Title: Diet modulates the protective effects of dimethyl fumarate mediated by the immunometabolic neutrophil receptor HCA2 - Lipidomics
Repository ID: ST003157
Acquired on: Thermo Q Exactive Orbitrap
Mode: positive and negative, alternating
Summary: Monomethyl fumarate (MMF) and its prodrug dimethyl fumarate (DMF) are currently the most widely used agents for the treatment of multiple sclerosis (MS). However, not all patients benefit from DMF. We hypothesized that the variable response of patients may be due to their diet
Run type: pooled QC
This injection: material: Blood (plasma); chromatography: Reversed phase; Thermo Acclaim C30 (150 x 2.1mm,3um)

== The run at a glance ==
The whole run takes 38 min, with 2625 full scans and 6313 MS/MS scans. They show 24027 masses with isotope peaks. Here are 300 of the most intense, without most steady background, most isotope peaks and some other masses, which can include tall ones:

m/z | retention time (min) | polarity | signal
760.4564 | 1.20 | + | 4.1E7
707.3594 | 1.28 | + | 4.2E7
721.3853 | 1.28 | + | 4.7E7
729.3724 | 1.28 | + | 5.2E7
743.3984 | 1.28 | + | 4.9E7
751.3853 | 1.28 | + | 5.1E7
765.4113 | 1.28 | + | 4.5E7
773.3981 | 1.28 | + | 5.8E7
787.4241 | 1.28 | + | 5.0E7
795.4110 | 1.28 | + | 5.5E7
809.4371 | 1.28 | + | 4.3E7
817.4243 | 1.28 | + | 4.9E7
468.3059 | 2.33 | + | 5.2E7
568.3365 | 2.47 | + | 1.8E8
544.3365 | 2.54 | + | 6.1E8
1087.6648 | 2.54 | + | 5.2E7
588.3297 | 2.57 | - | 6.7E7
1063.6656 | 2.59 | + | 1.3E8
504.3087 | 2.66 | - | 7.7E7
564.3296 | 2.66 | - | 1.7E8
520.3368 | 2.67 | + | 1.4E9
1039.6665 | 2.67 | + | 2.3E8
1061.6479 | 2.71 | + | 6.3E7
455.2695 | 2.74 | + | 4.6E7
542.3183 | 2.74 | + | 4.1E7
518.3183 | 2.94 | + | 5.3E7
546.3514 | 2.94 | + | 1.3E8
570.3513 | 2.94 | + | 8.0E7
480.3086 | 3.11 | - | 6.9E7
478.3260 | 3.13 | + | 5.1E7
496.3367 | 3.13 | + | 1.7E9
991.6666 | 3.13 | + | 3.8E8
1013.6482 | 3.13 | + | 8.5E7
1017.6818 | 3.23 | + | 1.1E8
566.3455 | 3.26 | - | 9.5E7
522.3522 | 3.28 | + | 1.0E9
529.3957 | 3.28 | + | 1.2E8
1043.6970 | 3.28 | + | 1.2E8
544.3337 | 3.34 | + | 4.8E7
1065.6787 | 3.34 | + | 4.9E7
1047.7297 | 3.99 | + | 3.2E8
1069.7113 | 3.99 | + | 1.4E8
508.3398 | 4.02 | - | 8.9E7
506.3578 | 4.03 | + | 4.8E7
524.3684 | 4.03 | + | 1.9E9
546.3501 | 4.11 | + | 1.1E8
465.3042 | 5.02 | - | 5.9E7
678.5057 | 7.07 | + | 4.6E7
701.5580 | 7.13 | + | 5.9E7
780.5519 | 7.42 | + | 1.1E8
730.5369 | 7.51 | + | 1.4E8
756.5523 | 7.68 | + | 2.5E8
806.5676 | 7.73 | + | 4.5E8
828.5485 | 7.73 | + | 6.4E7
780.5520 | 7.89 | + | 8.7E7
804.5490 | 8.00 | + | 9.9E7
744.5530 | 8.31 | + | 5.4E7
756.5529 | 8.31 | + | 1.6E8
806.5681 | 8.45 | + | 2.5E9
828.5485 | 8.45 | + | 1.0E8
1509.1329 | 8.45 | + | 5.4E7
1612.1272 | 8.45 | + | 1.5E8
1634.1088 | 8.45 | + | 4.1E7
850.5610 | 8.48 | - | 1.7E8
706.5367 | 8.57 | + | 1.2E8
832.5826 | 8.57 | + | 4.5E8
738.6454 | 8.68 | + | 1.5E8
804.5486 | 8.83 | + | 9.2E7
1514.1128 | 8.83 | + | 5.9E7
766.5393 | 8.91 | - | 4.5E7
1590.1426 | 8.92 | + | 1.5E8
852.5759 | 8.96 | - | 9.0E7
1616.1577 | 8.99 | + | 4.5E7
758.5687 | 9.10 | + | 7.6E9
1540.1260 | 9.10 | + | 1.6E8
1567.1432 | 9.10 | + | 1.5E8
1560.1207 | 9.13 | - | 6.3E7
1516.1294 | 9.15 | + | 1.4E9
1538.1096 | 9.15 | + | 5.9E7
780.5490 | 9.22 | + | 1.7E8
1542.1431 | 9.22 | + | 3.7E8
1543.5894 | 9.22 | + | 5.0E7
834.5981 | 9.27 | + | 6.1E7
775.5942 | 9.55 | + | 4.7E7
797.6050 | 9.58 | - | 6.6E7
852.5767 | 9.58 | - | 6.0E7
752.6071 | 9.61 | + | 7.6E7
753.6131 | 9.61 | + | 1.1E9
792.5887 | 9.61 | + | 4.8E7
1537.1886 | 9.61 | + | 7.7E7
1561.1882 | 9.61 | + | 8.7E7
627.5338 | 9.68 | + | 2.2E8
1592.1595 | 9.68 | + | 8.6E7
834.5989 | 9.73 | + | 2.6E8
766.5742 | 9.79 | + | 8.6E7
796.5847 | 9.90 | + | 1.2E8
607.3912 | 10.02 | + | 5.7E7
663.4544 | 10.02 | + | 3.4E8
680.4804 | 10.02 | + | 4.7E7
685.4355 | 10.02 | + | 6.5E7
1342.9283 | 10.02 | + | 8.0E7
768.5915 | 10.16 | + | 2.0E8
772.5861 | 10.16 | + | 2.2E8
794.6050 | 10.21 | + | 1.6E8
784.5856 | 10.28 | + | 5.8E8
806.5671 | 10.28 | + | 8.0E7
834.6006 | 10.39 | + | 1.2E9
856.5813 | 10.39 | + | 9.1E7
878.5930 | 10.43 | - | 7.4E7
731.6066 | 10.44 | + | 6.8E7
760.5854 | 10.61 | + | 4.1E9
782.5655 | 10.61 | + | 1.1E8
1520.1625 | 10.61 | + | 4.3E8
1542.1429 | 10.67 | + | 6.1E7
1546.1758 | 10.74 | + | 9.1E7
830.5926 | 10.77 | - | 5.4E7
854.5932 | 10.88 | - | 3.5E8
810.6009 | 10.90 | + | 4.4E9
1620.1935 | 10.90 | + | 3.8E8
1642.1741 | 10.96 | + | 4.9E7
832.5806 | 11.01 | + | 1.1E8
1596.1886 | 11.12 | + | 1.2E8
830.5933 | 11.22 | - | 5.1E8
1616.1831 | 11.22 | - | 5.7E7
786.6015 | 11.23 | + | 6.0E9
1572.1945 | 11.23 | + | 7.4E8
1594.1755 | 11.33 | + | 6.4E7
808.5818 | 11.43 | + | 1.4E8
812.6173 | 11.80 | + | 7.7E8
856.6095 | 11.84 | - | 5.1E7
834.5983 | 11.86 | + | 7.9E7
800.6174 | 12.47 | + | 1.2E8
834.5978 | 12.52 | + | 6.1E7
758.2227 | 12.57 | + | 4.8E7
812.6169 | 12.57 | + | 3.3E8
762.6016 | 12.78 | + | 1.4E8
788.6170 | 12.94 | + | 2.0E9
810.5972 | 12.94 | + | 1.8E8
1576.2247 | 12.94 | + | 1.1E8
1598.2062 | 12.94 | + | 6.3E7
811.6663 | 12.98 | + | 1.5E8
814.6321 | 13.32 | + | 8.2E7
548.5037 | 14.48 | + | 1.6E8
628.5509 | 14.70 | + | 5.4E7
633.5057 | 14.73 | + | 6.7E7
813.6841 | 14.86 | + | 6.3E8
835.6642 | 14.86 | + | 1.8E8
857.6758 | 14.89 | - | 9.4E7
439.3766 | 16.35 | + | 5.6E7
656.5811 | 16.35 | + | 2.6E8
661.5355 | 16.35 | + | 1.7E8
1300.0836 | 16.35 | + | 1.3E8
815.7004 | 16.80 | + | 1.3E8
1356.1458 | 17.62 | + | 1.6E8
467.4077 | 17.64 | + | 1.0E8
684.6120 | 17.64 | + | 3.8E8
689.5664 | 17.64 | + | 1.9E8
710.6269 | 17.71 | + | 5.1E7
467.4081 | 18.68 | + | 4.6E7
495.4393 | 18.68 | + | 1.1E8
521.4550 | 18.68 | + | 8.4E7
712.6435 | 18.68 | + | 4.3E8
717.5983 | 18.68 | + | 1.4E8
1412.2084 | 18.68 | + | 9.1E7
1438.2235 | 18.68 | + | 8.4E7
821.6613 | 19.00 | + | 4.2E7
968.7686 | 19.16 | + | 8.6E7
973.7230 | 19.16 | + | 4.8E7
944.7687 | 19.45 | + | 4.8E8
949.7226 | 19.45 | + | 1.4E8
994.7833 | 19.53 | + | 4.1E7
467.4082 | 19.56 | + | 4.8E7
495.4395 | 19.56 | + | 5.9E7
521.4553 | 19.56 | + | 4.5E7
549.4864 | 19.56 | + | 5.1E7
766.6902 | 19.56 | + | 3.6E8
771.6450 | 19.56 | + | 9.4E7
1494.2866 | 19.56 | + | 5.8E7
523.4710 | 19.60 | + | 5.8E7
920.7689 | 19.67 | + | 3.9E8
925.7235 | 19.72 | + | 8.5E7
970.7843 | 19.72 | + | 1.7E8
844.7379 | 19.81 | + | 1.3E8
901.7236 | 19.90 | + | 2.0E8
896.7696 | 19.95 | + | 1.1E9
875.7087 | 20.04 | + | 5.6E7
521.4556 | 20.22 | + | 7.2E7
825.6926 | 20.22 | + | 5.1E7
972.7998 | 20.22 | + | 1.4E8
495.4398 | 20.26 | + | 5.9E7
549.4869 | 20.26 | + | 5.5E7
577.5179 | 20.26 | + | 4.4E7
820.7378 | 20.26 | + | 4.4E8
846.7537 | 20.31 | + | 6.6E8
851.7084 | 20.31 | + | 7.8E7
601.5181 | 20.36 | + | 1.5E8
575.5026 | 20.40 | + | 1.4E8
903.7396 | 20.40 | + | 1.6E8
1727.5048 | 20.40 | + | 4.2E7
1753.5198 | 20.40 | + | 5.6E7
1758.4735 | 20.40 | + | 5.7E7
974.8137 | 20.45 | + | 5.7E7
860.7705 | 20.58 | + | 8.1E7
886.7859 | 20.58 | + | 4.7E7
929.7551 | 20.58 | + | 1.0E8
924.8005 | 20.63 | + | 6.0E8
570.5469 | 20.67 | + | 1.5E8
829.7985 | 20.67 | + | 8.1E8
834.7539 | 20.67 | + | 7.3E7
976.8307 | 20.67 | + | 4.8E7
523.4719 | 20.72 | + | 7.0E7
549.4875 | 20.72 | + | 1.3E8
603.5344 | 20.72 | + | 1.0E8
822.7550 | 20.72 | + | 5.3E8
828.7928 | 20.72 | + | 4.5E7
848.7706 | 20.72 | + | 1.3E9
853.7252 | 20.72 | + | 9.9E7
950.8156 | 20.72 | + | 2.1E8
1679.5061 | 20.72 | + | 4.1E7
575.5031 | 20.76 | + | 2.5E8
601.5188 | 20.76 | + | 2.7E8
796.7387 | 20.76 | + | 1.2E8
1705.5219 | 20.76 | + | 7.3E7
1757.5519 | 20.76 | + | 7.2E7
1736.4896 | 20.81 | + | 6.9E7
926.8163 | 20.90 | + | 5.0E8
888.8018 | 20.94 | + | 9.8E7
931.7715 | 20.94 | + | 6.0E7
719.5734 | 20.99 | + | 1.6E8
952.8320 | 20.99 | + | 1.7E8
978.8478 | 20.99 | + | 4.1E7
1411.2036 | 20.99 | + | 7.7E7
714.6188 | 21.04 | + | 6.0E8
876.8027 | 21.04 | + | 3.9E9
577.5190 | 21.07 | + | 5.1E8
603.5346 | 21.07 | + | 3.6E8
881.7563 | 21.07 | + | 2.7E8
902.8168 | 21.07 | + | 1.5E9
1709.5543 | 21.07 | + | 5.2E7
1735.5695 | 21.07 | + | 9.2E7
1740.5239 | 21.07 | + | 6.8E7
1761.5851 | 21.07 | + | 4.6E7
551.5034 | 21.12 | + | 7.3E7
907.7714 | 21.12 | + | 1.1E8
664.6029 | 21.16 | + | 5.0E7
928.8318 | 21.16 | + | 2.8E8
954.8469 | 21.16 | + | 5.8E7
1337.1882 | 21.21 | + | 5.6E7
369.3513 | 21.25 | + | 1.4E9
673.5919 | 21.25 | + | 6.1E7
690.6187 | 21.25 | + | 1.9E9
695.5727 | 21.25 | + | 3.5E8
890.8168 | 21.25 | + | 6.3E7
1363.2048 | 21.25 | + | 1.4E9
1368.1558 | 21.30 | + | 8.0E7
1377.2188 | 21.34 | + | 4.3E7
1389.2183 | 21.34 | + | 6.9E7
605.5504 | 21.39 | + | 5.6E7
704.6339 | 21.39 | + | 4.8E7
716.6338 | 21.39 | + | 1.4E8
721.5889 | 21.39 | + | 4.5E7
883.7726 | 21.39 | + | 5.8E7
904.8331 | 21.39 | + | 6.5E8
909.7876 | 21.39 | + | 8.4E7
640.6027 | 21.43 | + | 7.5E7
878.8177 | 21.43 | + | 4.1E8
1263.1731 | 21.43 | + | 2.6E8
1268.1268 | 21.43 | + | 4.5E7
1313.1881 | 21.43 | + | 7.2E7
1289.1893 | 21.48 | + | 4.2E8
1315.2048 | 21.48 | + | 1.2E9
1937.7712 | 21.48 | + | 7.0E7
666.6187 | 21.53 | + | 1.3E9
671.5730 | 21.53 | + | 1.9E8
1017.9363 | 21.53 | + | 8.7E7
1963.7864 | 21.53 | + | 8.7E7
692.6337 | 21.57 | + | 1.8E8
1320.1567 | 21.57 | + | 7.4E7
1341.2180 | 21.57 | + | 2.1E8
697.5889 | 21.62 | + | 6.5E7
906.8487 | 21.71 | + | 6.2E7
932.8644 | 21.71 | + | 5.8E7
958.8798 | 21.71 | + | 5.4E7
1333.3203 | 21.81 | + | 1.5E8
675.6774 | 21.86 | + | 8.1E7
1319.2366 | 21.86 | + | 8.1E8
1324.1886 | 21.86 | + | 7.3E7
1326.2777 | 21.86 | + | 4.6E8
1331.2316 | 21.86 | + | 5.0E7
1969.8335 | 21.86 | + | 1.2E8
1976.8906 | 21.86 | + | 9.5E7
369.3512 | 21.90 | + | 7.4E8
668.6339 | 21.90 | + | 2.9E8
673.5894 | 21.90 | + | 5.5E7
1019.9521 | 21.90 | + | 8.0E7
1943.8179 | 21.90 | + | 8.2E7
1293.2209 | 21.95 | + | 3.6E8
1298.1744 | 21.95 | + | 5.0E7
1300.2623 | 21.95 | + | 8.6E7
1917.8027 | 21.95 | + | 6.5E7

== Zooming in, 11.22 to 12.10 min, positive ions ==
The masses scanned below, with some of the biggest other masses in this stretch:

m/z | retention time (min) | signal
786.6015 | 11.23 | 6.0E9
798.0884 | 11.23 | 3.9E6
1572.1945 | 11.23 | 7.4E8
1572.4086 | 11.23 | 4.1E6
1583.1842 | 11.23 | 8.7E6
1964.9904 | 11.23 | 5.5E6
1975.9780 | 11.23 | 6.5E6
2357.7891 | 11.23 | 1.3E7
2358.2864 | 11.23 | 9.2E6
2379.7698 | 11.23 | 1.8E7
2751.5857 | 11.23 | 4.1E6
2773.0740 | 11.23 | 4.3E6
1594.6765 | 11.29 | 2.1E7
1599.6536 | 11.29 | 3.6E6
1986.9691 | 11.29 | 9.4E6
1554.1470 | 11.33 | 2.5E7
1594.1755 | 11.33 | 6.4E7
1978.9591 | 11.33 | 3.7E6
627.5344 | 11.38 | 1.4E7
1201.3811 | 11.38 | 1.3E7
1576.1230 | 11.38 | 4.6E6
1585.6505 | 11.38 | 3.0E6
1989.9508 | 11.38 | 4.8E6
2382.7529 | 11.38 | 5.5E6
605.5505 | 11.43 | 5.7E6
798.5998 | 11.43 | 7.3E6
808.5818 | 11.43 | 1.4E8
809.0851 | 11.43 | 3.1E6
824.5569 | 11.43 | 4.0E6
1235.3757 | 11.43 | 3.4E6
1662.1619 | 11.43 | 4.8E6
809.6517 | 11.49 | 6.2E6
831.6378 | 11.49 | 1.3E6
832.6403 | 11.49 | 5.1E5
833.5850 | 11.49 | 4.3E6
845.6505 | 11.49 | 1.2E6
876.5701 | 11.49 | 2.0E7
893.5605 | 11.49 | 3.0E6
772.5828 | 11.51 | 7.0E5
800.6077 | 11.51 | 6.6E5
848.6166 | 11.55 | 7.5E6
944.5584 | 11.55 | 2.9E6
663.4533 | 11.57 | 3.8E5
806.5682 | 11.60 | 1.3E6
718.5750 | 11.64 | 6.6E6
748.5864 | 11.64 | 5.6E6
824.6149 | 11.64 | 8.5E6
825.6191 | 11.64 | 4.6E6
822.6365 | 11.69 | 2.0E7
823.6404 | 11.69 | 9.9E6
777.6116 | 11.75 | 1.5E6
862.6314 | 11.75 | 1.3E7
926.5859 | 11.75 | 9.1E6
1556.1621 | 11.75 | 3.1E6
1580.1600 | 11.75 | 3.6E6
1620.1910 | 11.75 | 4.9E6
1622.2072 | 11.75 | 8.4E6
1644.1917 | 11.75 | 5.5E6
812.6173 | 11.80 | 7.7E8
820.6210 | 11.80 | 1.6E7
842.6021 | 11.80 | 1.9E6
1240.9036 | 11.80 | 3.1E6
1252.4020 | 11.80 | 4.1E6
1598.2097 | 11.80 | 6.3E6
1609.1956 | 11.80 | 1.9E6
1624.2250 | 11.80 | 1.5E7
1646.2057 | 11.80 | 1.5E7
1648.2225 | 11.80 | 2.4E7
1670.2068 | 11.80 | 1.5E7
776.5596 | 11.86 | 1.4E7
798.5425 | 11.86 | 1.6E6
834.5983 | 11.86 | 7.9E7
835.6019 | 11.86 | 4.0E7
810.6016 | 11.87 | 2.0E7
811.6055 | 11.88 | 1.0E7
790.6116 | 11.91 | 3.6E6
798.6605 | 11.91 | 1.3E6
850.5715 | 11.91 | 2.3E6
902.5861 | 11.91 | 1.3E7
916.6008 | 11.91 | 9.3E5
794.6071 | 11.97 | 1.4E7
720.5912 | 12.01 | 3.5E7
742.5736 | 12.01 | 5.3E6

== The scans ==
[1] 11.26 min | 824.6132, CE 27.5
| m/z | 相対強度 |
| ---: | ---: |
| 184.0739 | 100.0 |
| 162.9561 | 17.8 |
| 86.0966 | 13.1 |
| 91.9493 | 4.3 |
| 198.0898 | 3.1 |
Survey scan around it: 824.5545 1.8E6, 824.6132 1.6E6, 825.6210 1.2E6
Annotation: Likely formula C47H86NO8P ([M+H]+, ion C47H87NO8P+). Class: Glycerophospholipids.
Annotated peaks:
86.0966: C5H12N+
184.0739: C5H15NO4P+

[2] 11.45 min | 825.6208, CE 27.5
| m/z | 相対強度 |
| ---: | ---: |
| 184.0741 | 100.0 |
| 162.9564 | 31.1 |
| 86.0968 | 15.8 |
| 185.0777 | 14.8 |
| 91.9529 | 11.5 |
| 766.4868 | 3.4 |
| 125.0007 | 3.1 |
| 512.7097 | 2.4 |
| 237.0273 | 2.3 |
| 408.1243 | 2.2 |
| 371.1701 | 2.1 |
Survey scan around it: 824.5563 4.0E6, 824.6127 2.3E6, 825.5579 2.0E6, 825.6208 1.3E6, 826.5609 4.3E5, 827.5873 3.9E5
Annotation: Tentative composition C47H87NO8P+. The spectrum may be mixed.

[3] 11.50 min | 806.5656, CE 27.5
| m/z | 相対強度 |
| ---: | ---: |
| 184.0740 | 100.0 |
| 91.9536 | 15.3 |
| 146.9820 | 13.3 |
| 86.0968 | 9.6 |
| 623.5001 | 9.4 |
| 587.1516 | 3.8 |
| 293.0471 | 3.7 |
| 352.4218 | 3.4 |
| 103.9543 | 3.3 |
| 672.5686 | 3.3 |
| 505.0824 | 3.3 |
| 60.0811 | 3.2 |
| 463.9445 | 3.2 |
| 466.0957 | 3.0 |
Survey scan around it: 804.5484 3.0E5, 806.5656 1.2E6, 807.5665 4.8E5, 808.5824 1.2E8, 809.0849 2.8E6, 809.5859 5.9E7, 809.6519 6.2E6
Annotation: Likely formula C46H80NO8P ([M+H]+, ion C46H81NO8P+). Class: Glycerophospholipids. This scan alone may not settle the call.
Annotated peaks:
86.0968: C5H12N+
184.0740: C5H15NO4P+

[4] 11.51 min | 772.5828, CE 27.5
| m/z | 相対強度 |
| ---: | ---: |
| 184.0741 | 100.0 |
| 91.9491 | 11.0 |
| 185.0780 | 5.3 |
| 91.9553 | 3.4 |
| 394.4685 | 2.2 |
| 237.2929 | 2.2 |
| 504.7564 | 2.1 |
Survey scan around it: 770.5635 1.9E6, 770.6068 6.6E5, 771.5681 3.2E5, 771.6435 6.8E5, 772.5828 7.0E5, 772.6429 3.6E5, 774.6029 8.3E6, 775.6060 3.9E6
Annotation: The ion is best explained as C43H83NO8P+.
Annotated peaks:
184.0741: C5H15NO4P+

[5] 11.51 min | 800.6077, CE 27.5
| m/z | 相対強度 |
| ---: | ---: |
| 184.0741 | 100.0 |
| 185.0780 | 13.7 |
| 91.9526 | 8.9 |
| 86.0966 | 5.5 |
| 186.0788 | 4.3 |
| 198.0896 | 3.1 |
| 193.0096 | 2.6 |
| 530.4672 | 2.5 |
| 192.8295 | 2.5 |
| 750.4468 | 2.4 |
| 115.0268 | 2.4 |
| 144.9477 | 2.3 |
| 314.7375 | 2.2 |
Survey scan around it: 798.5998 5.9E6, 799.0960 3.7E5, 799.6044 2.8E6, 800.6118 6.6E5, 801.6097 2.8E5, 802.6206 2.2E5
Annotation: Likely formula C45H86NO8P ([M+H]+, ion C45H87NO8P+). Class: Glycerophospholipids.
Annotated peaks:
86.0966: C5H12N+
184.0741: C5H15NO4P+

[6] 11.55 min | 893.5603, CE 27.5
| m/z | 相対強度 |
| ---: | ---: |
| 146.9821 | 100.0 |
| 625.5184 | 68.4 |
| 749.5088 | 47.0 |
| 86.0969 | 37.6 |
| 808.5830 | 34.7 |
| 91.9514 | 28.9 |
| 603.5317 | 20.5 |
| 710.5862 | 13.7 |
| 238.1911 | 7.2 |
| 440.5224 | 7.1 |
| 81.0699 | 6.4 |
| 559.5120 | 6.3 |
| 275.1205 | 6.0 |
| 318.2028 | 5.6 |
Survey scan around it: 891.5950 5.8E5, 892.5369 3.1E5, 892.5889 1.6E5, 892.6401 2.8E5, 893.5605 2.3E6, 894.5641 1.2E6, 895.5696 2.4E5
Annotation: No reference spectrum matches. Formula: undetermined. Small ions: 86.0969 C5H12N+, 81.0699 C6H9+. Possible markers: 86.0969 (leucine or isoleucine immonium).

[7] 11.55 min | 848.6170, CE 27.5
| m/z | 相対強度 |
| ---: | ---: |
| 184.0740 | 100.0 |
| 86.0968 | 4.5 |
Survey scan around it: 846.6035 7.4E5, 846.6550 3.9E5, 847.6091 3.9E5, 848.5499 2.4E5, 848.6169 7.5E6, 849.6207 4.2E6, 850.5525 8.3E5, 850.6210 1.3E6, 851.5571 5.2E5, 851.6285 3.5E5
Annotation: Likely formula C49H86NO8P ([M+H]+, ion C49H87NO8P+). Class: Glycerophospholipids.
Annotated peaks:
86.0968: C5H12N+
184.0740: C5H15NO4P+

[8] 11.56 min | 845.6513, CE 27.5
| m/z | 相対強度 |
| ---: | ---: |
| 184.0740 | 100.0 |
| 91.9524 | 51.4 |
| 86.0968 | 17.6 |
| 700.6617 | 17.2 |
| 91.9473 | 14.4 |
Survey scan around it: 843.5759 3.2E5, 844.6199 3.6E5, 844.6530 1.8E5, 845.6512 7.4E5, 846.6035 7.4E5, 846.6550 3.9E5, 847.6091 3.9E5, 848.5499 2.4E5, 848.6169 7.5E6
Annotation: Tentative composition C50H90N2O6P+.
Annotated peaks:
86.0968: C5H12N+
184.0740: C5H15NO4P+
700.6617: C46H86NO3+

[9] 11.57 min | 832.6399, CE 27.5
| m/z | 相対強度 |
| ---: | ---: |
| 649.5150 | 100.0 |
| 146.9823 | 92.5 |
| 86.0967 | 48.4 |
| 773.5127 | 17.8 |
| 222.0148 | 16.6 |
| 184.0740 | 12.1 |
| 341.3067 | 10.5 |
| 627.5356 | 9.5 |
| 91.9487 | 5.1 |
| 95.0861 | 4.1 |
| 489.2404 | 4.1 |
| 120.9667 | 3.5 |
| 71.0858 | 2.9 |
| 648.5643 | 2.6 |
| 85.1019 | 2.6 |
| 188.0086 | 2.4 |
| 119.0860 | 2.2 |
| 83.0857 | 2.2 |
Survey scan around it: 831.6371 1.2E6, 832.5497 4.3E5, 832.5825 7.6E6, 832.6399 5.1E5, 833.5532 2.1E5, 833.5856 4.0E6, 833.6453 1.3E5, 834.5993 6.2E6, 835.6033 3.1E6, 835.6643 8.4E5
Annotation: The ion is C47H89N2NaO6P+. Class: Sphingolipids. What was isolated is the M+1 isotope of that ion. The spectrum may be mixed.

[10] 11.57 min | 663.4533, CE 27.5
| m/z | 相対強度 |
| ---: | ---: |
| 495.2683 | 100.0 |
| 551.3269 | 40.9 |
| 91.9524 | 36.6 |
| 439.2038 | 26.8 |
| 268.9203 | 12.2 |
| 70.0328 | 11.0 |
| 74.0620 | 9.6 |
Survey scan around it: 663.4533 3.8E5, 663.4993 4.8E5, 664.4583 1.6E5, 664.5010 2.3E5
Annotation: Likely Tris(2,4-di-tert-butylphenyl)phosphate, CC(C)(C)c1ccc(OP(=O)(Oc2ccc(C(C)(C)C)cc2C(C)(C)C)Oc2ccc(C(C)(C)C)cc2C(C)(C)C)c(C(C)(C)C)c1 (C42H63O4P, [M+H]+). The spectrum may be mixed.
Annotated peaks:
439.2038: C26H32O4P+
495.2683: C30H40O4P+
551.3269: C34H48O4P+
Ranked candidates for C42H63O4P [M+H]+:
Tris(2,4-di-tert-butylphenyl)phosphate, CC(C)(C)c1ccc(OP(=O)(Oc2ccc(C(C)(C)C)cc2C(C)(C)C)Oc2ccc(C(C)(C)C)cc2C(C)(C)C)c(C(C)(C)C)c1 76%
tris(3,5-ditert-butylphenyl) phosphate, CC(C)(C)c1cc(OP(=O)(Oc2cc(C(C)(C)C)cc(C(C)(C)C)c2)Oc2cc(C(C)(C)C)cc(C(C)(C)C)c2)cc(C(C)(C)C)c1 4%
not listed 20%

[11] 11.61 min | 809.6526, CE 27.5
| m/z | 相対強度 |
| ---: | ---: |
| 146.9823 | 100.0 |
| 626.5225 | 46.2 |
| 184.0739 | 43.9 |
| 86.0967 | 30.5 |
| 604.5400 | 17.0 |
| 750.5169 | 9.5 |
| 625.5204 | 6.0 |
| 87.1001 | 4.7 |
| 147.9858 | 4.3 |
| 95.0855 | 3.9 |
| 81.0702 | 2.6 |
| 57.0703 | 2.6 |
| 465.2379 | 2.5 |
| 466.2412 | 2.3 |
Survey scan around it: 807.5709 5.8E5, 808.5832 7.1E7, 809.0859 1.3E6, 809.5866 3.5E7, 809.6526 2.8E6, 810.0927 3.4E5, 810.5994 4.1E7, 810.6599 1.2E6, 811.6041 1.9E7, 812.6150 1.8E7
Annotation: The ion is C47H90N2O6P+. Another ion of the same compound would help confirm this. The spectrum may be mixed.

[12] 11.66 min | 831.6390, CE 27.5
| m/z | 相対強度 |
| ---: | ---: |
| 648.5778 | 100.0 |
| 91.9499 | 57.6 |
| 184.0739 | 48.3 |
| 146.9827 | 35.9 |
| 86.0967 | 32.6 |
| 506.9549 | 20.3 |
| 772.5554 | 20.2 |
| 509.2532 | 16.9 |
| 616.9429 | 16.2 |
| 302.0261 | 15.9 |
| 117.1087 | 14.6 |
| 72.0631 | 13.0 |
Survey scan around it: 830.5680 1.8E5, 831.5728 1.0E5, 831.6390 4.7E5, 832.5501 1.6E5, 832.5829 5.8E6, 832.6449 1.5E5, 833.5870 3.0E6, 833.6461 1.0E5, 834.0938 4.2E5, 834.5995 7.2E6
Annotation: Likely formula C47H89N2O6P ([M+Na]+, ion C47H89N2NaO6P+). Class: Sphingolipids.
Annotated peaks:
86.0967: C5H12N+
146.9827: C2H5NaO4P+

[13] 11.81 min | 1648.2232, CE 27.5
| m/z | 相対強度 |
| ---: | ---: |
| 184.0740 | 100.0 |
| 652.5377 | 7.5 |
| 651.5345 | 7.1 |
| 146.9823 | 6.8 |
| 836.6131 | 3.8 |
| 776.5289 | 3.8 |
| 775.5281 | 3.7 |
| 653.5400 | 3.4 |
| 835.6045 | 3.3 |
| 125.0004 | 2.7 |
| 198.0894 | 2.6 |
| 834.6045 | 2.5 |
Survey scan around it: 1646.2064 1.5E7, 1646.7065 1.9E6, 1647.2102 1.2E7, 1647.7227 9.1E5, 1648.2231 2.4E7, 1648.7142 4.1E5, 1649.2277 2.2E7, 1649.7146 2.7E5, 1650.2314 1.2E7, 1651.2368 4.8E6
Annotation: Tentative composition C94H173N2O16P2+.
Annotated peaks:
184.0740: C5H15NO4P+

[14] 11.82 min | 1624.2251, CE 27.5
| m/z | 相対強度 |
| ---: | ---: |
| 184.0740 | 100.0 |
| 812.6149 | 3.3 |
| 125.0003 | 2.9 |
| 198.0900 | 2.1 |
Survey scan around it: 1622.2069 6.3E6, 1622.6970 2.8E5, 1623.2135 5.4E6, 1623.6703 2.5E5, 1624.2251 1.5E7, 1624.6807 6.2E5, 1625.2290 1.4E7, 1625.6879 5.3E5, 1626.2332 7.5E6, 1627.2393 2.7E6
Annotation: Probably PC 38:3, C46H86NO8P, as [2M+H]+. Another ion of the same compound would help confirm this.
Annotated peaks:
184.0740: C5H15NO4P+

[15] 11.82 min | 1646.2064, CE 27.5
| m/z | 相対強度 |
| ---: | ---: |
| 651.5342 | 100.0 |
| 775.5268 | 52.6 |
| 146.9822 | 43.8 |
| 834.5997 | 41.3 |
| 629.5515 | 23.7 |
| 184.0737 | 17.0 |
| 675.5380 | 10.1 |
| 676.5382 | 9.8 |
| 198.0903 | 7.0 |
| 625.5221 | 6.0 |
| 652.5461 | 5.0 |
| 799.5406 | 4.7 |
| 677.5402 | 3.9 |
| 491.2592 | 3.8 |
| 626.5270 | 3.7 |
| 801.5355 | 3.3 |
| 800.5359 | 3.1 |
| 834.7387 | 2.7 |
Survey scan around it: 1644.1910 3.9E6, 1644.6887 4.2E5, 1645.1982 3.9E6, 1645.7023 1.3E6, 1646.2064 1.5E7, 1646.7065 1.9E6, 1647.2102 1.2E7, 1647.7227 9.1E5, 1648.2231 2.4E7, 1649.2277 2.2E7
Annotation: Appears at about the same time as scan 14, and together they fit one molecule, C46H86NO8P, as [2M+H]+ there and [2M+Na]+ here. That would make the ion C92H172N2NaO16P2+.

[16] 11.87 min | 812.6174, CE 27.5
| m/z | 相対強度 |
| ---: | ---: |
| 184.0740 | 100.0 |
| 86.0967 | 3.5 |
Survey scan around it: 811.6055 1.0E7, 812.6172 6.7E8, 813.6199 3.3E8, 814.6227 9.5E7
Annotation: Appears at about the same time as scan 14, and the two masses fit one molecule, C46H86NO8P, as [2M+H]+ there and [M+H]+ here. Lipid PC 38:3 (C46H86NO8P, [M+H]+); chains and positions are not fixed.
Annotated peaks:
184.0740: C5H15NO4P+

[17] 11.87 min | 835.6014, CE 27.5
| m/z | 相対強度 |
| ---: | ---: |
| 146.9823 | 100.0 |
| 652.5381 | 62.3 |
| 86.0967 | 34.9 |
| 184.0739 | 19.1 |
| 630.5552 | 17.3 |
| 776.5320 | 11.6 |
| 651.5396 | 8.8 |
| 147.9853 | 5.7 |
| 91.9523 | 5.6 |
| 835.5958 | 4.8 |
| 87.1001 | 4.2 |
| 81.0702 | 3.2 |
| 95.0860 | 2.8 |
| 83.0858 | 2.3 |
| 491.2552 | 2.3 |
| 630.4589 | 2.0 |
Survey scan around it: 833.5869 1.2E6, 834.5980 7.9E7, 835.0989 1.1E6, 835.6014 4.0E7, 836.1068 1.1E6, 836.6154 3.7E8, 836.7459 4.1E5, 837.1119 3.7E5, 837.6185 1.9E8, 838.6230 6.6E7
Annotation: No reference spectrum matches. Formula: undetermined. Precursor loses C3H9N to 776.5320. Small ions: 86.0967 C5H12N+.

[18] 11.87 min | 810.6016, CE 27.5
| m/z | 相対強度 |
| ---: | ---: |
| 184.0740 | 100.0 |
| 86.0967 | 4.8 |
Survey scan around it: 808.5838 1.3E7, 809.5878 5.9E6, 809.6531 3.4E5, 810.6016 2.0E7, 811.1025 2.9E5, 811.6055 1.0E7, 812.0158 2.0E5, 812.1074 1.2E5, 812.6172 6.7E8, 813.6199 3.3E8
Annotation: Likely formula C46H84NO8P ([M+H]+, ion C46H85NO8P+).
Annotated peaks:
86.0967: C5H12N+
184.0740: C5H15NO4P+

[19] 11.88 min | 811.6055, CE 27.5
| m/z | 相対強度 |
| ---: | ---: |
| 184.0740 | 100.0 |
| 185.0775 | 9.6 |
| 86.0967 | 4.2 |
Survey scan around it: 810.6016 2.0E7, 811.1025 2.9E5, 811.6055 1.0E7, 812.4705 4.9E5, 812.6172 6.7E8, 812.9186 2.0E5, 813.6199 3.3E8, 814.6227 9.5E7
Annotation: Probably PC 38:4, C46H84NO8P, as [M+H]+. What was isolated is the M+1 isotope of that ion.

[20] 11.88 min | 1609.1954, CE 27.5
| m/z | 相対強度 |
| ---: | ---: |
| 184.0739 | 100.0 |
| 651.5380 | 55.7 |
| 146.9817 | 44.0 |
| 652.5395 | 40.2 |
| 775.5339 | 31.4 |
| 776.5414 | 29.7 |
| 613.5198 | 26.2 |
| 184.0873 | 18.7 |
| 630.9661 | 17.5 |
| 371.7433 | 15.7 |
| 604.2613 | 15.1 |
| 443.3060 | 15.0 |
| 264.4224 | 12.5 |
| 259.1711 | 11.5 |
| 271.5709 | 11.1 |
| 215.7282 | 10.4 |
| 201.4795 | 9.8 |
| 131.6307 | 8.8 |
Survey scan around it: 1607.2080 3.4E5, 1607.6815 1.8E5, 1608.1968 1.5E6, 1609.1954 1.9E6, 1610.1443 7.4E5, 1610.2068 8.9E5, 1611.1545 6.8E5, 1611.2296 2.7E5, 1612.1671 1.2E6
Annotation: The ion is C90H168N3O16P2+. Another ion of the same compound would help confirm this. Much of the strong signal is not assigned to this ion.

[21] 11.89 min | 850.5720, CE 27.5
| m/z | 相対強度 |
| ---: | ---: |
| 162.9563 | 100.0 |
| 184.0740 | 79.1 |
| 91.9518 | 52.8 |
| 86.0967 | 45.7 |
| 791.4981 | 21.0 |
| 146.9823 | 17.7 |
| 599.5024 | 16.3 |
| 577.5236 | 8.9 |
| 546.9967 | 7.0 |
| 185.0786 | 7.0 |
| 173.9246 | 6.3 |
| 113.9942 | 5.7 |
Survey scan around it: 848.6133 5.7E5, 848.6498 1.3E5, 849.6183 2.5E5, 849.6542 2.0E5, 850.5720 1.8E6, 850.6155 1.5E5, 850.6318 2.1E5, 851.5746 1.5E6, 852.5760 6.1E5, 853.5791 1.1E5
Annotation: Probably PC 38:3, C46H86NO8P, as [M+K]+. Another ion of the same compound would help confirm this.
Annotated peaks:
86.0967: C5H12N+
162.9563: C2H5KO4P+
599.5024: C39H67O4+
791.4981: C43H77KO8P+

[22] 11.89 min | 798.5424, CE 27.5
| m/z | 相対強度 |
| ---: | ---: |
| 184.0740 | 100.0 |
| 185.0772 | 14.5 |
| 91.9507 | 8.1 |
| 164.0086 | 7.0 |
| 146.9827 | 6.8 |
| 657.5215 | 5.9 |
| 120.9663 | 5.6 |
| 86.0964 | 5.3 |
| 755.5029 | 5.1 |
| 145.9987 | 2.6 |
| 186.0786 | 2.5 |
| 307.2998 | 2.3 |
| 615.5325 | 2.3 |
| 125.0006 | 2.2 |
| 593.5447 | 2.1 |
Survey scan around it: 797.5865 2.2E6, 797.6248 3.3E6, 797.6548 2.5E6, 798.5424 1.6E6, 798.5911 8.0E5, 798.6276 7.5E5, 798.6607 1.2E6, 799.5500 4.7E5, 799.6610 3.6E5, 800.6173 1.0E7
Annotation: Tentative composition C45H78NNaO7P+. Class: Glycerophospholipids. The spectrum may be mixed.
Annotated peaks:
86.0964: C5H12N+
146.9827: C2H5NaO4P+
164.0086: C2H8NNaO4P+
755.5029: C43H73NaO7P+

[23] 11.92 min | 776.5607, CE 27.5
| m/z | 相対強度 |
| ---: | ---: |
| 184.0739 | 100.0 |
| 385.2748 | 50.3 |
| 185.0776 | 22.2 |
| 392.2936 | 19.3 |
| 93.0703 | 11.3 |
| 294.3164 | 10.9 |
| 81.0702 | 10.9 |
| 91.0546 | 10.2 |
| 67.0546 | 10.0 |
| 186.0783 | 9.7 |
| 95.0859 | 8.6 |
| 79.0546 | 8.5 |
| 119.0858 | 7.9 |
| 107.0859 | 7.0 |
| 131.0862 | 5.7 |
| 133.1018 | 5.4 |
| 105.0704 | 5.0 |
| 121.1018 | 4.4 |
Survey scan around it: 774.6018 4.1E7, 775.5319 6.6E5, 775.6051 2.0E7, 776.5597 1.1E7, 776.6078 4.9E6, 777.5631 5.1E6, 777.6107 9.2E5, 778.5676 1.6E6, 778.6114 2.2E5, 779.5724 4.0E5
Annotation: Tentative composition C45H79NO7P+. Class: Glycerophospholipids.
Annotated peaks:
67.0546: C5H7+
79.0546: C6H7+
81.0702: C6H9+
91.0546: C7H7+
93.0703: C7H9+
95.0859: C7H11+
105.0704: C8H9+
107.0859: C8H11+
119.0858: C9H11+
121.1018: C9H13+
131.0862: C10H11+
133.1018: C10H13+
184.0739: C5H15NO4P+
294.3164: C20H40N+

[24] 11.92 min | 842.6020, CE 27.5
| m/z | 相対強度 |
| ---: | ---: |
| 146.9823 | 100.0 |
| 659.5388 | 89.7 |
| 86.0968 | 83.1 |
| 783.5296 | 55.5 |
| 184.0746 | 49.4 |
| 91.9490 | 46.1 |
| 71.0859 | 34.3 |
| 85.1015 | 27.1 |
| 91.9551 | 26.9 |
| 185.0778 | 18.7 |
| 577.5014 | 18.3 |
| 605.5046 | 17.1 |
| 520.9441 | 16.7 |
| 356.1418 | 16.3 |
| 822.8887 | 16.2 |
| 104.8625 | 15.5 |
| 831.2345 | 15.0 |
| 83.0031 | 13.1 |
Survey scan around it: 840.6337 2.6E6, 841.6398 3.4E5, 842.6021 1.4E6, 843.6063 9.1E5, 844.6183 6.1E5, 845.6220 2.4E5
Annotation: Likely formula C48H86NO7P ([M+Na]+, ion C48H86NNaO7P+). Class: Glycerophospholipids.
Annotated peaks:
71.0859: C5H11+
85.1015: C6H13+
86.0968: C5H12N+
146.9823: C2H5NaO4P+
783.5296: C45H77NaO7P+

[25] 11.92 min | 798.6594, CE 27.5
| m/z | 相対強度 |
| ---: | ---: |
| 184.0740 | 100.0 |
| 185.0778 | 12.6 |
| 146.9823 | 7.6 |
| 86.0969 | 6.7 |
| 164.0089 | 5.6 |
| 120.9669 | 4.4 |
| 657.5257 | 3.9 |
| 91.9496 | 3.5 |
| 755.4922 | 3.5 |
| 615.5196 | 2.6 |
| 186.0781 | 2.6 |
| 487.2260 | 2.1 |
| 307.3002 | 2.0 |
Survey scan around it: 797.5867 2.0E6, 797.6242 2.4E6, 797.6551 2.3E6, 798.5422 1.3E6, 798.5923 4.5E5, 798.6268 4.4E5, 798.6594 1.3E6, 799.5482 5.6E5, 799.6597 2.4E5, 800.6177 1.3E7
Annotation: Probably SM 41:3;O2, C46H89N2O6P, as [M+H]+. What was isolated is the M+1 isotope of that ion. The spectrum may be mixed.

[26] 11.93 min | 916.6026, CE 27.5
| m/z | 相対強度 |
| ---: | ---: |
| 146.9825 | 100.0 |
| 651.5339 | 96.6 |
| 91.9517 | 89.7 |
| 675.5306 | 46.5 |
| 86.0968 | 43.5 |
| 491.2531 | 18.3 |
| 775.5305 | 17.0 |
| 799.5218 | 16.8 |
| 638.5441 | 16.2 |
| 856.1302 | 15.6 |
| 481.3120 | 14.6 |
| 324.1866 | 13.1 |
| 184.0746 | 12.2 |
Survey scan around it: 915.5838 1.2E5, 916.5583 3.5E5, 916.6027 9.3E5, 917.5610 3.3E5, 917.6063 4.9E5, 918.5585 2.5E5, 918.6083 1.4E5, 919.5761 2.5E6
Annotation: Tentative composition C50H88NNaO10P+. Another ion of the same compound would help confirm this.
Annotated peaks:
86.0968: C5H12N+
146.9825: C2H5NaO4P+

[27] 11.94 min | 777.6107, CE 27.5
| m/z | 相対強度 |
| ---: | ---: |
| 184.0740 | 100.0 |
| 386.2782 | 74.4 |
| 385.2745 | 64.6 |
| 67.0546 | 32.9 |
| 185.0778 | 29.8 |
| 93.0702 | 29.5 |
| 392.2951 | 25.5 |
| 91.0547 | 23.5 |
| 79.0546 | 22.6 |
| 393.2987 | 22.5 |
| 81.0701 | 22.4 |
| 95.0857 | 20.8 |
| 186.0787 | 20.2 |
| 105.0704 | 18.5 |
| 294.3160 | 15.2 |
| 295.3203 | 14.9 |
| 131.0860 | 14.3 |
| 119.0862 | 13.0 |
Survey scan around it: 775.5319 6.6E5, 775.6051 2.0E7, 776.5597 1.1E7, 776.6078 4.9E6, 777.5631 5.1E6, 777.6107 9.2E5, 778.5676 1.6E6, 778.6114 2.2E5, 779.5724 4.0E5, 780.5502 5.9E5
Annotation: Tentatively the lipid PC 34:1 (C42H82NO8P, [M+NH4]+). Another ion of the same compound would help confirm this. The spectrum may be mixed.
Annotated peaks:
67.0546: C5H7+
79.0546: C6H7+
81.0701: C6H9+
91.0547: C7H7+
93.0702: C7H9+
95.0857: C7H11+
105.0704: C8H9+
119.0862: C9H11+
131.0860: C10H11+
184.0740: C5H15NO4P+
294.3160: C20H40N+

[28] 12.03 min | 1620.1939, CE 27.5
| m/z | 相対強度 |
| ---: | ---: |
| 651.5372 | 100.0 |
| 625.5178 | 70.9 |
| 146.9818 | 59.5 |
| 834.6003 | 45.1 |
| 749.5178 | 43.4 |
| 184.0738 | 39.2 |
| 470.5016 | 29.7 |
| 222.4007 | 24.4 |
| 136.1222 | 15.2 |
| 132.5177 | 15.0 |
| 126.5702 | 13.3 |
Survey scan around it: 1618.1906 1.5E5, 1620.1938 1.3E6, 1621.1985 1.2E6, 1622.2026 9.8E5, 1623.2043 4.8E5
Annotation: Tentative composition C92H169N2O16P2+. Another ion of the same compound would help confirm this. Much of the strong signal is not assigned to this ion.

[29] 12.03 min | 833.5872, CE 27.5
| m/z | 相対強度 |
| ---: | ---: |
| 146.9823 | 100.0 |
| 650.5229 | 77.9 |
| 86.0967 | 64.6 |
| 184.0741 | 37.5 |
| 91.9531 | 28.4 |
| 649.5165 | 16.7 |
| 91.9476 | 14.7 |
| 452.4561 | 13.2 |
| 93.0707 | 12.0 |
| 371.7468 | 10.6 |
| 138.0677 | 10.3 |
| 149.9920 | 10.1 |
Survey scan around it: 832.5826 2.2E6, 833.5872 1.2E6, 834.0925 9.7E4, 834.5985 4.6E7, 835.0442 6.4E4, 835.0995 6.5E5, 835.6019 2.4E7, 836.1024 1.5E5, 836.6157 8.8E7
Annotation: Probably PC 38:4, C46H84NO8P, as [M+Na]+. What was isolated is the M+1 isotope of that ion.

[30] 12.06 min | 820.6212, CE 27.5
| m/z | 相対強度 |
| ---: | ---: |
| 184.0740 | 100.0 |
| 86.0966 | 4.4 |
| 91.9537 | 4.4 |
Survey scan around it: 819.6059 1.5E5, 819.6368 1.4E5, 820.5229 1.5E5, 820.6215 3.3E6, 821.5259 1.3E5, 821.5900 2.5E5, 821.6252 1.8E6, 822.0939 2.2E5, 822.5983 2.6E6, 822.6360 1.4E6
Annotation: Comes out with scan 24, and together they fit one molecule, C48H86NO7P, as [M+Na]+ there and [M+H]+ here. ether phosphatidylcholine; PC O-40:6; C48H86NO7P; [M+H]+.
Annotated peaks:
86.0966: C5H12N+
184.0740: C5H15NO4P+

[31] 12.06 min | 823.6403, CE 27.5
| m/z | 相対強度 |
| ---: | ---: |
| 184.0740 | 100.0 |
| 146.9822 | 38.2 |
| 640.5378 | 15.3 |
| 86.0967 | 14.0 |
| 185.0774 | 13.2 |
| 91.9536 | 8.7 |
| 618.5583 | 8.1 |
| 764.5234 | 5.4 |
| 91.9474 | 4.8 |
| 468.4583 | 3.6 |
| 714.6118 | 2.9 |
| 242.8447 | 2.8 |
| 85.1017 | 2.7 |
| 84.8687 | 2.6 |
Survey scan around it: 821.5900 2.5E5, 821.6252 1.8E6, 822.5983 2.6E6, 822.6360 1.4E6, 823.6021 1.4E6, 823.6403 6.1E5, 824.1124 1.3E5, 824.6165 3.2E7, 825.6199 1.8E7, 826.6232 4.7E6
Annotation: Probably PC O-40:5, C48H88NO7P, as [M+H]+. What was isolated is the M+1 isotope of that ion. The spectrum may be mixed.

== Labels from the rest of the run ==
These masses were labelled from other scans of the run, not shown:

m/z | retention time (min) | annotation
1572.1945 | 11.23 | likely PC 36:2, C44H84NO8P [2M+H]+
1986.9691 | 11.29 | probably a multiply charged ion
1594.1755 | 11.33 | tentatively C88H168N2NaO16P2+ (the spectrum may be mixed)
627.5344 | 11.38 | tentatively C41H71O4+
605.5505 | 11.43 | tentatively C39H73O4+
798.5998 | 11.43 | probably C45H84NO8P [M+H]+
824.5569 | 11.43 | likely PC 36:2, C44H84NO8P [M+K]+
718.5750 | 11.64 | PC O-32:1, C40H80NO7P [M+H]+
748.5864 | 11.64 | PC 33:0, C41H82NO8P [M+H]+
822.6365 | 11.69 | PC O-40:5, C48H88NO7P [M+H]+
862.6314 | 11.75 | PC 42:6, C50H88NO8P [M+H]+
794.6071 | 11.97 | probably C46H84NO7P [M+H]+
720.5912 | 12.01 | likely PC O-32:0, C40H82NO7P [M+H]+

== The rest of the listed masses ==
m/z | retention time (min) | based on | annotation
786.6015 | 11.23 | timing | probably [M+H]+ of the molecule that gives 1572.1945 (likely PC 36:2)
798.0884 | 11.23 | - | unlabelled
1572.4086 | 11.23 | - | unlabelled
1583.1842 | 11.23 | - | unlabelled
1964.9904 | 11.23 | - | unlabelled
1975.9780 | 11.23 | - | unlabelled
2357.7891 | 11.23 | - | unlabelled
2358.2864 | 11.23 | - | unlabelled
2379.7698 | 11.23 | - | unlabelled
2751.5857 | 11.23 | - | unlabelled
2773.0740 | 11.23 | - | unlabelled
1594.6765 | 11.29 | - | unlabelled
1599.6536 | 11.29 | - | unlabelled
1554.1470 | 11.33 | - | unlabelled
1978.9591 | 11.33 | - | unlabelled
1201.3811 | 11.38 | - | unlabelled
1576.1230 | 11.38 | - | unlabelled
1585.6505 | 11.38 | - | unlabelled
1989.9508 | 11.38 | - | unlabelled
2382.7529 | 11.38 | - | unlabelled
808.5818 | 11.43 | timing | probably [M+Na]+ of the molecule that gives 824.5569 (likely PC 36:2)
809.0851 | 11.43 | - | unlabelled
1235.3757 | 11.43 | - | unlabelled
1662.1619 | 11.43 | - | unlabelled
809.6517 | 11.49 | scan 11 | probably C47H90N2O6P+ (the spectrum may be mixed)
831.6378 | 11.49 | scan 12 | probably C47H89N2O6P [M+Na]+
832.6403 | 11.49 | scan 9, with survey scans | probably an isotope peak of 831.6378
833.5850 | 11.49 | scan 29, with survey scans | probably an isotope peak of 832.5817
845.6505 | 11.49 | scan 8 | tentatively C50H90N2O6P+
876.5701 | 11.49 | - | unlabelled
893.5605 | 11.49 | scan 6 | unlabelled
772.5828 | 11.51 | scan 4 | C43H83NO8P+
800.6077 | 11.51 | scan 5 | probably C45H86NO8P [M+H]+
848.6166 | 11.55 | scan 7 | probably C49H86NO8P [M+H]+
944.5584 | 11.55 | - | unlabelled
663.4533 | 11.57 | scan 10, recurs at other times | likely Tris(2,4-di-tert-butylphenyl)phosphate, C42H63O4P [M+H]+ (the spectrum may be mixed), usually a lab contaminant (perhaps background, or a peak's tail)
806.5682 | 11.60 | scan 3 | probably C46H80NO8P [M+H]+
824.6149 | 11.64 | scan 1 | probably C47H86NO8P [M+H]+
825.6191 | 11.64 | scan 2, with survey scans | probably an isotope peak of 824.6149
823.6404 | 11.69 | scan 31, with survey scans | probably an isotope peak of 822.6365
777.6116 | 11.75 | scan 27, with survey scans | probably an isotope peak of 774.6016, and not the ion that its scan alone suggests
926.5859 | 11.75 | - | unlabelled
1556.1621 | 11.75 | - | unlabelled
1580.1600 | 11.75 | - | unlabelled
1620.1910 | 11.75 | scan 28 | tentatively C92H169N2O16P2+ (the spectrum may be mixed)
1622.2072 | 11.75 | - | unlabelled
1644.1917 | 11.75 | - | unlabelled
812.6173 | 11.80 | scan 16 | PC 38:3, C46H86NO8P [M+H]+
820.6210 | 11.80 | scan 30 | PC O-40:6, C48H86NO7P [M+H]+
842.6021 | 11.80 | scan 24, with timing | probably [M+Na]+ of the molecule that gives 820.6210 (PC O-40:6)
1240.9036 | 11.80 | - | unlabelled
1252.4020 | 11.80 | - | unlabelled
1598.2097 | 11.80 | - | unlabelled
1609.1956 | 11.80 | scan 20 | probably C90H168N3O16P2+ (the spectrum may be mixed)
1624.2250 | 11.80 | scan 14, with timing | probably [2M+H]+ of the molecule that gives 812.6173 (PC 38:3)
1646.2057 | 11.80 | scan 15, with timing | probably [2M+Na]+ of the molecule that gives 812.6173 (PC 38:3)
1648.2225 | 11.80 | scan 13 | tentatively C94H173N2O16P2+
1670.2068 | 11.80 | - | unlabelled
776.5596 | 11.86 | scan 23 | tentatively C45H79NO7P+
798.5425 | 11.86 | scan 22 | tentatively C45H78NNaO7P+ (the spectrum may be mixed)
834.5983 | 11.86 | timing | probably [M+Na]+ of the molecule that gives 812.6173 (PC 38:3)
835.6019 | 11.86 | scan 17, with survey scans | probably an isotope peak of 834.5983
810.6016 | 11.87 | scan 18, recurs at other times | probably C46H84NO8P [M+H]+ (perhaps background, or a peak's tail)
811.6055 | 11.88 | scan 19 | perhaps an isotope peak of C46H85NO8P+
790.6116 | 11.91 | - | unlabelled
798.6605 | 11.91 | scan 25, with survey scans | probably an isotope peak of 797.6552
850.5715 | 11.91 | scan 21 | likely PC 38:3, C46H86NO8P [M+K]+
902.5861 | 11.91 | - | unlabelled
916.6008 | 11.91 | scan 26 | tentatively C50H88NNaO10P+
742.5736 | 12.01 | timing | probably [M+Na]+ of the molecule that gives 720.5912 (likely PC O-32:0)

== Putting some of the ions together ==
- At 11.23 min, 2 masses probably come from one molecule, likely PC 36:2 (C44H84NO8P): 1572.1945 [2M+H]+ and 786.6015 [M+H]+.
- At 11.43 min, 2 masses probably come from one molecule, likely PC 36:2 (C44H84NO8P): 824.5569 [M+K]+ and 808.5818 [M+Na]+.
- At 11.80 min, 4 masses probably come from one molecule, PC 38:3 (C46H86NO8P): 812.6173 [M+H]+, 834.5983 [M+Na]+, 1624.2250 [2M+H]+ and 1646.2057 [2M+Na]+.
- At 11.80 min, 2 masses probably come from one molecule, PC O-40:6 (C48H86NO7P): 820.6210 [M+H]+ and 842.6021 [M+Na]+.
- At 12.01 min, 2 masses probably come from one molecule, likely PC O-32:0 (C40H82NO7P): 720.5912 [M+H]+ and 742.5736 [M+Na]+.